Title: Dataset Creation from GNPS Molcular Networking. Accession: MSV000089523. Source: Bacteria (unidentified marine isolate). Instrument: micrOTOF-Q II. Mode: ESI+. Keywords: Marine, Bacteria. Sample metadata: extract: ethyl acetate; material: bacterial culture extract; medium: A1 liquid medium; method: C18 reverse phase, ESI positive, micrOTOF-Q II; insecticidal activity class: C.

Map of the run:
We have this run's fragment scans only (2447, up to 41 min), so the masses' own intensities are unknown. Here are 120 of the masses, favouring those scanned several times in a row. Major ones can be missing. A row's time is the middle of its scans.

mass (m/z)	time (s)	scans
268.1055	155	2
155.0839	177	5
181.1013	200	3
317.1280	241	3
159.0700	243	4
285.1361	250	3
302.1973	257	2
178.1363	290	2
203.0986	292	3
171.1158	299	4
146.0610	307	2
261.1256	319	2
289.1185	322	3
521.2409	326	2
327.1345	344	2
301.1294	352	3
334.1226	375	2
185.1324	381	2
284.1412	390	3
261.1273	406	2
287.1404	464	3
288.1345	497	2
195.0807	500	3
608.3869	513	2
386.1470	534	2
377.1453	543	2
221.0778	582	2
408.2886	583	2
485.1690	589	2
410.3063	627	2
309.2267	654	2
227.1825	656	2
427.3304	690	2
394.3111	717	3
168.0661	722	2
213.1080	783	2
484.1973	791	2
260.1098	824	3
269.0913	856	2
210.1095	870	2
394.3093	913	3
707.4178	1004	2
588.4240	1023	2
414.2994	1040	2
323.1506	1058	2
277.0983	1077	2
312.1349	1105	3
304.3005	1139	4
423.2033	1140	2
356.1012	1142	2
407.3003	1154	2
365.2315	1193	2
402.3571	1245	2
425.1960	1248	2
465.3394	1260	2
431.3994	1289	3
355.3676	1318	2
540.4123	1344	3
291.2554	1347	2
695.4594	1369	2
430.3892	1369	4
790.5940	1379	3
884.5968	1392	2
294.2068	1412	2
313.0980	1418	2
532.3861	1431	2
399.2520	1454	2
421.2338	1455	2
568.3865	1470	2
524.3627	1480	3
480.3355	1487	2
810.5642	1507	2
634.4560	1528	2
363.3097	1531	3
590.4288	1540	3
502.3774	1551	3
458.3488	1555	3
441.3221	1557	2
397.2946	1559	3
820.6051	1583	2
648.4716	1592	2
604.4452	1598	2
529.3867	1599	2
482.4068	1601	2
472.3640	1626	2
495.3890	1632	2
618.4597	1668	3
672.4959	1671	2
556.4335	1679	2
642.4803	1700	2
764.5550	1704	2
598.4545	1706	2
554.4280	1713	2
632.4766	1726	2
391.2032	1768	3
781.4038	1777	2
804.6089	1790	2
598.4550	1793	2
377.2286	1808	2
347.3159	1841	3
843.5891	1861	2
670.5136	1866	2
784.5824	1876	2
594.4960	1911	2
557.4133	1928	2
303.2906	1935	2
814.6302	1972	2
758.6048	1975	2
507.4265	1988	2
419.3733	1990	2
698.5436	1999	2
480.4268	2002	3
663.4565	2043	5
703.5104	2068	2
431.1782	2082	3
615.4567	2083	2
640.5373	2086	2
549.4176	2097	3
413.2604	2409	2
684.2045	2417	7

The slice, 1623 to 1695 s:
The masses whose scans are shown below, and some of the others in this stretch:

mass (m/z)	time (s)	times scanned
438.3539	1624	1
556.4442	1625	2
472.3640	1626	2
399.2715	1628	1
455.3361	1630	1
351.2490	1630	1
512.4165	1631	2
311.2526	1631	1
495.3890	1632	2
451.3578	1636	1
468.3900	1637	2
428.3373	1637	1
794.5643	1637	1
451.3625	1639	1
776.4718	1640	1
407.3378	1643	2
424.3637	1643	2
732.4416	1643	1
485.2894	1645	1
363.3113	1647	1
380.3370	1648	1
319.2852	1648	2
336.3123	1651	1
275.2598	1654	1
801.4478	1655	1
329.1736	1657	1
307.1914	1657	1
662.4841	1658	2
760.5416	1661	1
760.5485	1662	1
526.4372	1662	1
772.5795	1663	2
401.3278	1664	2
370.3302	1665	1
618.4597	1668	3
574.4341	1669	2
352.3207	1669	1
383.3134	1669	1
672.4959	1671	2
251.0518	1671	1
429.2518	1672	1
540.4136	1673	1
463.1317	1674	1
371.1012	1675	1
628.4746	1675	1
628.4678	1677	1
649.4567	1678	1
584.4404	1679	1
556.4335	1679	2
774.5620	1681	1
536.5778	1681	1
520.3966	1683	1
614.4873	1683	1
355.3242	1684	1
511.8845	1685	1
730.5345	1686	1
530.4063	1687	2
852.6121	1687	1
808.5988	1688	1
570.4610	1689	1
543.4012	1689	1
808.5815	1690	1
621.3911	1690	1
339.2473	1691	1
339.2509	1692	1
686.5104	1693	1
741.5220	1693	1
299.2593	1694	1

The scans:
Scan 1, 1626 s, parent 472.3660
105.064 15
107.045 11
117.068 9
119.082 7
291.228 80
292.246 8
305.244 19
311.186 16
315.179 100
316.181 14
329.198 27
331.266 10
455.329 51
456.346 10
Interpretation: Likely formula C26H46O6 ([M+NH4]+, ion C26H50NO6+).
Assigned peaks: 117.068 C9H9+; 292.246 C15H34NO4+; 315.179 C16H27O6+; 329.198 C17H29O6+; 455.329 C26H47O6+

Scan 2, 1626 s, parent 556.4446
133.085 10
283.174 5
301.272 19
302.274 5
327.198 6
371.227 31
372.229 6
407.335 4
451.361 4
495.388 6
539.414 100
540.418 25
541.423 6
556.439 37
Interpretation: Tentatively Octaethylene glycol monododecyl ether, CCCCCCCCCCCCOCCOCCOCCOCCOCCOCCOCCOCCO or a related isomer (C28H58O9, [M+NH4]+). Likely class: Organooxygen compounds.
Assigned peaks: 133.085 C6H13O3+; 283.174 C12H27O7+; 301.272 C18H37O3+; 327.198 C14H31O8+; 371.227 C16H35O9+; 495.388 C26H55O8+; 539.414 C28H59O9+; 556.439 C28H62NO9+ (precursor)

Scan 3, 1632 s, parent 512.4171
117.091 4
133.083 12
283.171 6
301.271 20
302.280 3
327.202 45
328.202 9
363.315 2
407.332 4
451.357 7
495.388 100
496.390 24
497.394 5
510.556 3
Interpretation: Tentatively Dodecylheptaglycol, CCCCCCCCCCCCOCCOCCOCCOCCOCCOCCOCCO or a related isomer (C26H54O8, [M+NH4]+). Likely class: Organooxygen compounds.
Assigned peaks: 133.083 C6H13O3+; 283.171 C12H27O7+; 327.202 C14H31O8+; 407.332 C22H47O6+; 451.357 C24H51O7+; 495.388 C26H55O8+

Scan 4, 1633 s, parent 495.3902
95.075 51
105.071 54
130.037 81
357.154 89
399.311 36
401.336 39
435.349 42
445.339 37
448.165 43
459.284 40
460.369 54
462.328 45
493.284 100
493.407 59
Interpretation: Comes out with scan 3, and together they fit one molecule, C26H54O8, as [M+NH4]+ there and [M+H]+ here. The ion is then C26H55O8+.

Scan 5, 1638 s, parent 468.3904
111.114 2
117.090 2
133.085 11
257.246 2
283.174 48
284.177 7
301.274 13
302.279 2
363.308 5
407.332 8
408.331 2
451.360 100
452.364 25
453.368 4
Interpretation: Tentatively Hexaethylene glycol monododecyl ether, CCCCCCCCCCCCOCCOCCOCCOCCOCCOCCO or a related isomer (C24H50O7, [M+NH4]+). Likely class: Organooxygen compounds.
Assigned peaks: 283.174 C12H27O7+; 363.308 C20H43O5+; 407.332 C22H47O6+; 451.360 C24H51O7+

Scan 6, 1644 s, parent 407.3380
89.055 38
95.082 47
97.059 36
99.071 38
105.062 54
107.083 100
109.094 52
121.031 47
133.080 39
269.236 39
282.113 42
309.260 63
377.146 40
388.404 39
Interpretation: Composition C22H47O6+; not identified further. Another ion of the same compound would help confirm this. Some main peaks are unassigned, so the spectrum may be mixed.

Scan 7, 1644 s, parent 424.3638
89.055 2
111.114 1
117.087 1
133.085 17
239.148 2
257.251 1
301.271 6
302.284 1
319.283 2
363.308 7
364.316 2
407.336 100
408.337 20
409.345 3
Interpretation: Tentatively Laureth-5, CCCCCCCCCCCCOCCOCCOCCOCCOCCO or a related isomer (C22H46O6, [M+NH4]+). Likely class: Organooxygen compounds.
Assigned peaks: 363.308 C20H43O5+; 407.336 C22H47O6+

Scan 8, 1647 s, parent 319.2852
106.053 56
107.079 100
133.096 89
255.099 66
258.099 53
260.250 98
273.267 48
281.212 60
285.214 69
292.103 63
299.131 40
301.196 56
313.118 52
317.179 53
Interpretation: Composition C18H39O4+; not identified further. Another ion of the same compound would help confirm this. Some main peaks are unassigned, so the spectrum may be mixed.

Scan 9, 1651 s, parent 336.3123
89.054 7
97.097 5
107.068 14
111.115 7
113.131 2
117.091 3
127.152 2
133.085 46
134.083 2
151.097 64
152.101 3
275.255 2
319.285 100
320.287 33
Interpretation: [M+NH4]+ of C18H38O4; probably Triethylene Glycol Monododecyl Ether, CCCCCCCCCCCCOCCOCCOCCO or a near isomer. Likely class: Organooxygen compounds.
Assigned peaks: 107.068 C4H11O3+; 111.115 C8H15+; 151.097 C6H15O4+; 319.285 C18H39O4+

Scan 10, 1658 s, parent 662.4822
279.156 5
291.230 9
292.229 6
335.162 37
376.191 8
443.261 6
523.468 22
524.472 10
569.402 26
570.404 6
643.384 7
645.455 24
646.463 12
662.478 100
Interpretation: Ion formula probably C35H68NO10+. This scan alone may not settle the call.
Assigned peaks: 279.156 C16H23O4+; 291.230 C19H31O2+; 292.229 C18H30NO2+; 335.162 C22H23O3+; 376.191 C17H30NO8+; 523.468 C33H63O4+; 569.402 C32H57O8+; 645.455 C35H65O10+; 662.478 C35H68NO10+ (precursor)

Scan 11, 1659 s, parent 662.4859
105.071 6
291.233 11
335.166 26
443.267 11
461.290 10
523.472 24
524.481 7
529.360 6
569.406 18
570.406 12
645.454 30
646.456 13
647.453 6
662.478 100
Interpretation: Ion formula probably C35H68NO10+. This scan alone may not settle the call.
Assigned peaks: 291.233 C19H31O2+; 523.472 C33H63O4+; 569.406 C32H57O8+; 645.454 C35H65O10+; 662.478 C35H68NO10+ (precursor)

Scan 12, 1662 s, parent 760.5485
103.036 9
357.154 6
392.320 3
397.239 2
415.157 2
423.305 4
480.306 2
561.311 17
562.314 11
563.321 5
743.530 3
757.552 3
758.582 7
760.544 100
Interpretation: Formula: undetermined. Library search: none.

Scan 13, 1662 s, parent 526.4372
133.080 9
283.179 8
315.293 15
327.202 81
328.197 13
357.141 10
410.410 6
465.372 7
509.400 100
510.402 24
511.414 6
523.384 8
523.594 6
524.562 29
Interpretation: Likely formula C27H56O8 ([M+NH4]+, ion C27H60NO8+). Likely class: Organooxygen compounds.
Possible structures for C27H56O8 [M+NH4]+ (probability): CCCCCCCCCCCCCOCCOCCOCCOCCOCCOCCOCCO (0.12); CC(C)CCCCCCCCCCOCCOCCOCCOCCOCCOCCOCCO (0.08); something else (0.80)
Assigned peaks: 327.202 C14H31O8+; 328.197 C13H30NO8+; 465.372 C25H53O7+; 509.400 C27H57O8+

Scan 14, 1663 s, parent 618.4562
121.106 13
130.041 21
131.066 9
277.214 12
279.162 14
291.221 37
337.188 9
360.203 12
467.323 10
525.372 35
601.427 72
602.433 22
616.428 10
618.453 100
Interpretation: Ion formula probably C33H64NO9+. This scan alone may not settle the call.
Assigned peaks: 277.214 C18H29O2+; 360.203 C17H30NO7+; 467.323 C23H47O9+; 525.372 C30H53O7+; 601.427 C33H61O9+; 618.453 C33H64NO9+ (precursor)

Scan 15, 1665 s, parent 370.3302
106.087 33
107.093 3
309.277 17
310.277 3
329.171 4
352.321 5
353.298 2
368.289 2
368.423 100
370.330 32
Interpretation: Ion formula probably C22H44NO3+. This scan alone may not settle the call.

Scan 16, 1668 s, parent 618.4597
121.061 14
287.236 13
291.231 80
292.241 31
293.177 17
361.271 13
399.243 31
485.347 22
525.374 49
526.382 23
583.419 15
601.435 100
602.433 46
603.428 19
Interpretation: Ion formula probably C33H64NO9+.
Assigned peaks: 287.236 C20H31O+; 291.231 C19H31O2+; 485.347 C27H49O7+; 525.374 C30H53O7+; 583.419 C33H59O8+; 601.435 C33H61O9+

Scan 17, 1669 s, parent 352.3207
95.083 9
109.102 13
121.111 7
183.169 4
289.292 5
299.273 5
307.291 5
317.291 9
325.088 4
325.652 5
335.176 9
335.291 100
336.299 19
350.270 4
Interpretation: Ion formula probably C22H42NO2+.
Assigned peaks: 109.102 C8H13+; 299.273 C22H35+; 335.291 C22H39O2+

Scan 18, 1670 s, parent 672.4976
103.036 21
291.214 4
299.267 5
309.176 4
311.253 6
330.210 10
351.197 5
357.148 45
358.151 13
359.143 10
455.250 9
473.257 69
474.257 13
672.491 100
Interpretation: Ranked ion formulas (unconfirmed): C39H66N3O6+ 0.11. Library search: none.

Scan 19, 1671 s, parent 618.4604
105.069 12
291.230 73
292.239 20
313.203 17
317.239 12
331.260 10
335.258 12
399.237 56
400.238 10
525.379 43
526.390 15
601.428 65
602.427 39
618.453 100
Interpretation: Ion formula probably C33H64NO9+.
Assigned peaks: 105.069 C8H9+; 291.230 C19H31O2+; 331.260 C22H35O2+; 335.258 C21H35O3+; 525.379 C30H53O7+; 526.390 C26H56NO9+; 601.428 C33H61O9+; 602.427 C32H60NO9+; 618.453 C33H64NO9+ (precursor)

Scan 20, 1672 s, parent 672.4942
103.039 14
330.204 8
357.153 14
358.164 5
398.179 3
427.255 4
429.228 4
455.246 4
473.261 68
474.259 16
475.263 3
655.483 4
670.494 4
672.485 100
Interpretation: Ranked ion formulas (unconfirmed): C35H72NNaO7P+ 0.29; C37H71NO7P+ 0.22. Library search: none.

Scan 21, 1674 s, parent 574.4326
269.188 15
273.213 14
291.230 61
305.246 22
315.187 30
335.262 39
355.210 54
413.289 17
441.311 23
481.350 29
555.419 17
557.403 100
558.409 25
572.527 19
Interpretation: Neutral losses: NH3 to 557.403. Formula: undetermined. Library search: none.

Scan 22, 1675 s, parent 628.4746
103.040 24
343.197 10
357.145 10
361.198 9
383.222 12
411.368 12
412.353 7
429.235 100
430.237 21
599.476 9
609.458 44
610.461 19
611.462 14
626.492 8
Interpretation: Ranked ion formulas (unconfirmed): C35H66NO8+ 0.72. If right, neutral C35H65NO8, [M+H]+. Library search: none.

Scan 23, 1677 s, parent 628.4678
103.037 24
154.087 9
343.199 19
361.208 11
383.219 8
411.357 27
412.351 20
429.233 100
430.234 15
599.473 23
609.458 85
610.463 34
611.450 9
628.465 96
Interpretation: Small ions: 154.087 C8H12NO2+, 103.037 C4H7O3+. Formula: undetermined. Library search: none.

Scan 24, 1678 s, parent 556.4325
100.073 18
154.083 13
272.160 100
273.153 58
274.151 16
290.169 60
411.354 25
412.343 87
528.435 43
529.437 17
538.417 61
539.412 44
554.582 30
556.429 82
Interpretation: Neutral losses: H2O to 538.417, CO to 528.435. Formula: undetermined. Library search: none.

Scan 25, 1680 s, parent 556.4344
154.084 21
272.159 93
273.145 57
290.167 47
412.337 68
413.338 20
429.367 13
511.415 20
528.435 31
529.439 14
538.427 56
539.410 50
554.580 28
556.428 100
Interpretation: Neutral losses: CO to 528.435, CH3NO to 511.415. Formula: undetermined. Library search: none.

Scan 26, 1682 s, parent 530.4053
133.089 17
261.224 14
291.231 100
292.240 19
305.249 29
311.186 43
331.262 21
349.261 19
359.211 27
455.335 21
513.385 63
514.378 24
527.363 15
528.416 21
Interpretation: Ion formula probably C29H56NO7+. This scan alone may not settle the call.

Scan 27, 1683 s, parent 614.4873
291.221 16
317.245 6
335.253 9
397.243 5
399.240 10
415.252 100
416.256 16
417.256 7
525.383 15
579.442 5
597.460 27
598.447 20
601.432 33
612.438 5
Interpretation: Likely formula C31H64O10 ([M+NH4]+, ion C31H68NO10+). This scan alone may not settle the call.
Possible structures for C31H64O10 [M+NH4]+ (probability): CCCCCCCCCCCCCOCCOCCOCCOCCOCCOCCOCCOCCOCCO (0.26); CC(C)CCCCCCCCCCOCCOCCOCCOCCOCCOCCOCCOCCOCCO (0.05); CCCCCCCCCCC(C)COCCOCCOCCOCCOCCOCCOCCOCCOCCO (0.04); something else (0.65)
Assigned peaks: 317.245 C21H33O2+; 335.253 C21H35O3+; 415.252 C18H39O10+; 579.442 C31H63O9+; 597.460 C31H65O10+; 598.447 C30H64NO10+

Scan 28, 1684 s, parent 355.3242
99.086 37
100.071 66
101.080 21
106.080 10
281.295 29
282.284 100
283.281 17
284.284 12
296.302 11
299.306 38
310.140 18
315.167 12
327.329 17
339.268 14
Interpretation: Neutral losses: CO to 327.329. Formula: undetermined. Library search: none.

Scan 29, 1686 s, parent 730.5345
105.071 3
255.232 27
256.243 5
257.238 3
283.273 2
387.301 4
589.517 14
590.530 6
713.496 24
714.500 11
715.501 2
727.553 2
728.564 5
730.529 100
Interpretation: Level 3: PE 35:2 | C40H76NO8P | [M+H]+. Only the total of carbons and double bonds is known.
Assigned peaks: 105.071 C8H9+; 255.232 C16H31O2+; 589.517 C38H69O4+; 730.529 C40H77NO8P+ (precursor)

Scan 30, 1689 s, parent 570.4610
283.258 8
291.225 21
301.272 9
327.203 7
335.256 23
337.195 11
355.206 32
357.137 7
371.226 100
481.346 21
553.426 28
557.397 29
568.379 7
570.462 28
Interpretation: Ion formula probably C29H64NO9+. This scan alone may not settle the call.

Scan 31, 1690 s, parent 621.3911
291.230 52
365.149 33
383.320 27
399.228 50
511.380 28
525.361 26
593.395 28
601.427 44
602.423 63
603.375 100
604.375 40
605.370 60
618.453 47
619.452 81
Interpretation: Neutral losses: H2O to 603.375, CO to 593.395. Formula: undetermined. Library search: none.

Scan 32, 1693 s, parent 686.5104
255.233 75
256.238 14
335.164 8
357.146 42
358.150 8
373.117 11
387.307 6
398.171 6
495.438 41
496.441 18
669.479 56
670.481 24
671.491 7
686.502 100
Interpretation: Neutral losses: NH3 to 669.479. Ranked ion formulas (unconfirmed): C38H73NO7P+ 0.29. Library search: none.

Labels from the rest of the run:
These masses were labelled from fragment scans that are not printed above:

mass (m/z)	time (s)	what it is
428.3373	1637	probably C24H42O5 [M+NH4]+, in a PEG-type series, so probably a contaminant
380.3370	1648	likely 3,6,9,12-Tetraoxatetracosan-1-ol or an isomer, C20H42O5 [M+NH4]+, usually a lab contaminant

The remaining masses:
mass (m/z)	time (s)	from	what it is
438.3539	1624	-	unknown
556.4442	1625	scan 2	tentatively Octaethylene glycol monododecyl ether or an isomer, C28H58O9 [M+NH4]+, usually a lab contaminant
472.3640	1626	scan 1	probably C26H46O6 [M+NH4]+, in a PEG-type series, so probably a contaminant
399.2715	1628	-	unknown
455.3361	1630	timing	probably [M+H]+ of the molecule that gives 472.3640 (C26H46O6), in a PEG-type series, so probably a contaminant
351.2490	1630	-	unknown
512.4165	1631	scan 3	tentatively Dodecylheptaglycol or an isomer, C26H54O8 [M+NH4]+, usually a lab contaminant
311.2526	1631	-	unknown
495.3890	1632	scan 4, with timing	probably [M+H]+ of the molecule that gives 512.4165 (tentatively Dodecylheptaglycol or an isomer), usually a lab contaminant
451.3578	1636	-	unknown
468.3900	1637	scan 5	tentatively Hexaethylene glycol monododecyl ether or an isomer, C24H50O7 [M+NH4]+, usually a lab contaminant
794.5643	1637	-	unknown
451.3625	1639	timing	probably [M+H]+ of the molecule that gives 468.3900 (tentatively Hexaethylene glycol monododecyl ether or an isomer), usually a lab contaminant
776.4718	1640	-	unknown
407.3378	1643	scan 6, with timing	probably [M+H]+ of the molecule that gives 424.3637 (tentatively Laureth-5 or an isomer), usually a lab contaminant
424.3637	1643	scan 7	tentatively Laureth-5 or an isomer, C22H46O6 [M+NH4]+, usually a lab contaminant
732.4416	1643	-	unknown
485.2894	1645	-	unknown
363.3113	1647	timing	probably [M+H]+ of the molecule that gives 380.3370 (likely 3,6,9,12-Tetraoxatetracosan-1-ol or an isomer), usually a lab contaminant
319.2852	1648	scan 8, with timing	probably [M+H]+ of the molecule that gives 336.3123 (likely Triethylene Glycol Monododecyl Ether or an isomer), usually a lab contaminant
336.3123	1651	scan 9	likely Triethylene Glycol Monododecyl Ether or an isomer, C18H38O4 [M+NH4]+, usually a lab contaminant
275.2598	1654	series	probably an ethoxylated polymer, one of a series with steps of C2H4O
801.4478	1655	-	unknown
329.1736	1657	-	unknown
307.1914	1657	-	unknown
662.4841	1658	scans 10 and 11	tentatively C35H68NO10+
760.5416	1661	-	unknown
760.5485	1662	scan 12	unknown
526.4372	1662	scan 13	probably C27H56O8 [M+NH4]+, in a PEG-type series, so probably a contaminant
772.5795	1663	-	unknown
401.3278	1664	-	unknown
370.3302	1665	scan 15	tentatively C22H44NO3+
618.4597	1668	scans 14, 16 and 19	tentatively C33H64NO9+
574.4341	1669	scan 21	unknown
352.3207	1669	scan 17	tentatively C22H42NO2+
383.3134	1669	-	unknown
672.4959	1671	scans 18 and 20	unknown
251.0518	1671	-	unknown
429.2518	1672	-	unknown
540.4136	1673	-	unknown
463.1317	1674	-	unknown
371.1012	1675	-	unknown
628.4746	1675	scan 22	unknown
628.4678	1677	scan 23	unknown
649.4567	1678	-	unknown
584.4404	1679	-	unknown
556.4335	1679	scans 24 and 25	unknown
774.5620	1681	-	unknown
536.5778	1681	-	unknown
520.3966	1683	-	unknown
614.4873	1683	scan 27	probably C31H64O10 [M+NH4]+, in a PEG-type series, so probably a contaminant
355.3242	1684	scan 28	unknown
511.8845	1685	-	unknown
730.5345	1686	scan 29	PE 35:2, C40H76NO8P [M+H]+
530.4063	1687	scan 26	tentatively C29H56NO7+
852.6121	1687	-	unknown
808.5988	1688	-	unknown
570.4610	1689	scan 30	tentatively C29H64NO9+, in a PEG-type series, so probably a contaminant
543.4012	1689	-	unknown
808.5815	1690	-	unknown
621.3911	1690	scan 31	unknown
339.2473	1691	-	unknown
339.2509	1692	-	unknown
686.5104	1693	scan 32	unknown
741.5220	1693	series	probably an ethoxylated polymer, one of a series with steps of C2H4O
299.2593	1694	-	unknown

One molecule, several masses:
- At 1626 s, 2 masses probably come from one molecule, C26H46O6, in a PEG-type series, so probably a contaminant: 472.3640 [M+NH4]+ and 455.3361 [M+H]+.
- At 1631 s, 2 masses probably come from one molecule, tentatively Dodecylheptaglycol or an isomer (C26H54O8), usually a lab contaminant: 512.4165 [M+NH4]+ and 495.3890 [M+H]+.
- At 1637 s, 2 masses probably come from one molecule, tentatively Hexaethylene glycol monododecyl ether or an isomer (C24H50O7), usually a lab contaminant: 468.3900 [M+NH4]+ and 451.3625 [M+H]+.
- At 1643 s, 2 masses probably come from one molecule, tentatively Laureth-5 or an isomer (C22H46O6), usually a lab contaminant: 424.3637 [M+NH4]+ and 407.3378 [M+H]+.
- At 1648 s, 2 masses probably come from one molecule, likely 3,6,9,12-Tetraoxatetracosan-1-ol or an isomer (C20H42O5), usually a lab contaminant: 380.3370 [M+NH4]+ and 363.3113 [M+H]+.
- At 1651 s, 2 masses probably come from one molecule, likely Triethylene Glycol Monododecyl Ether or an isomer (C18H38O4), usually a lab contaminant: 336.3123 [M+NH4]+ and 319.2852 [M+H]+.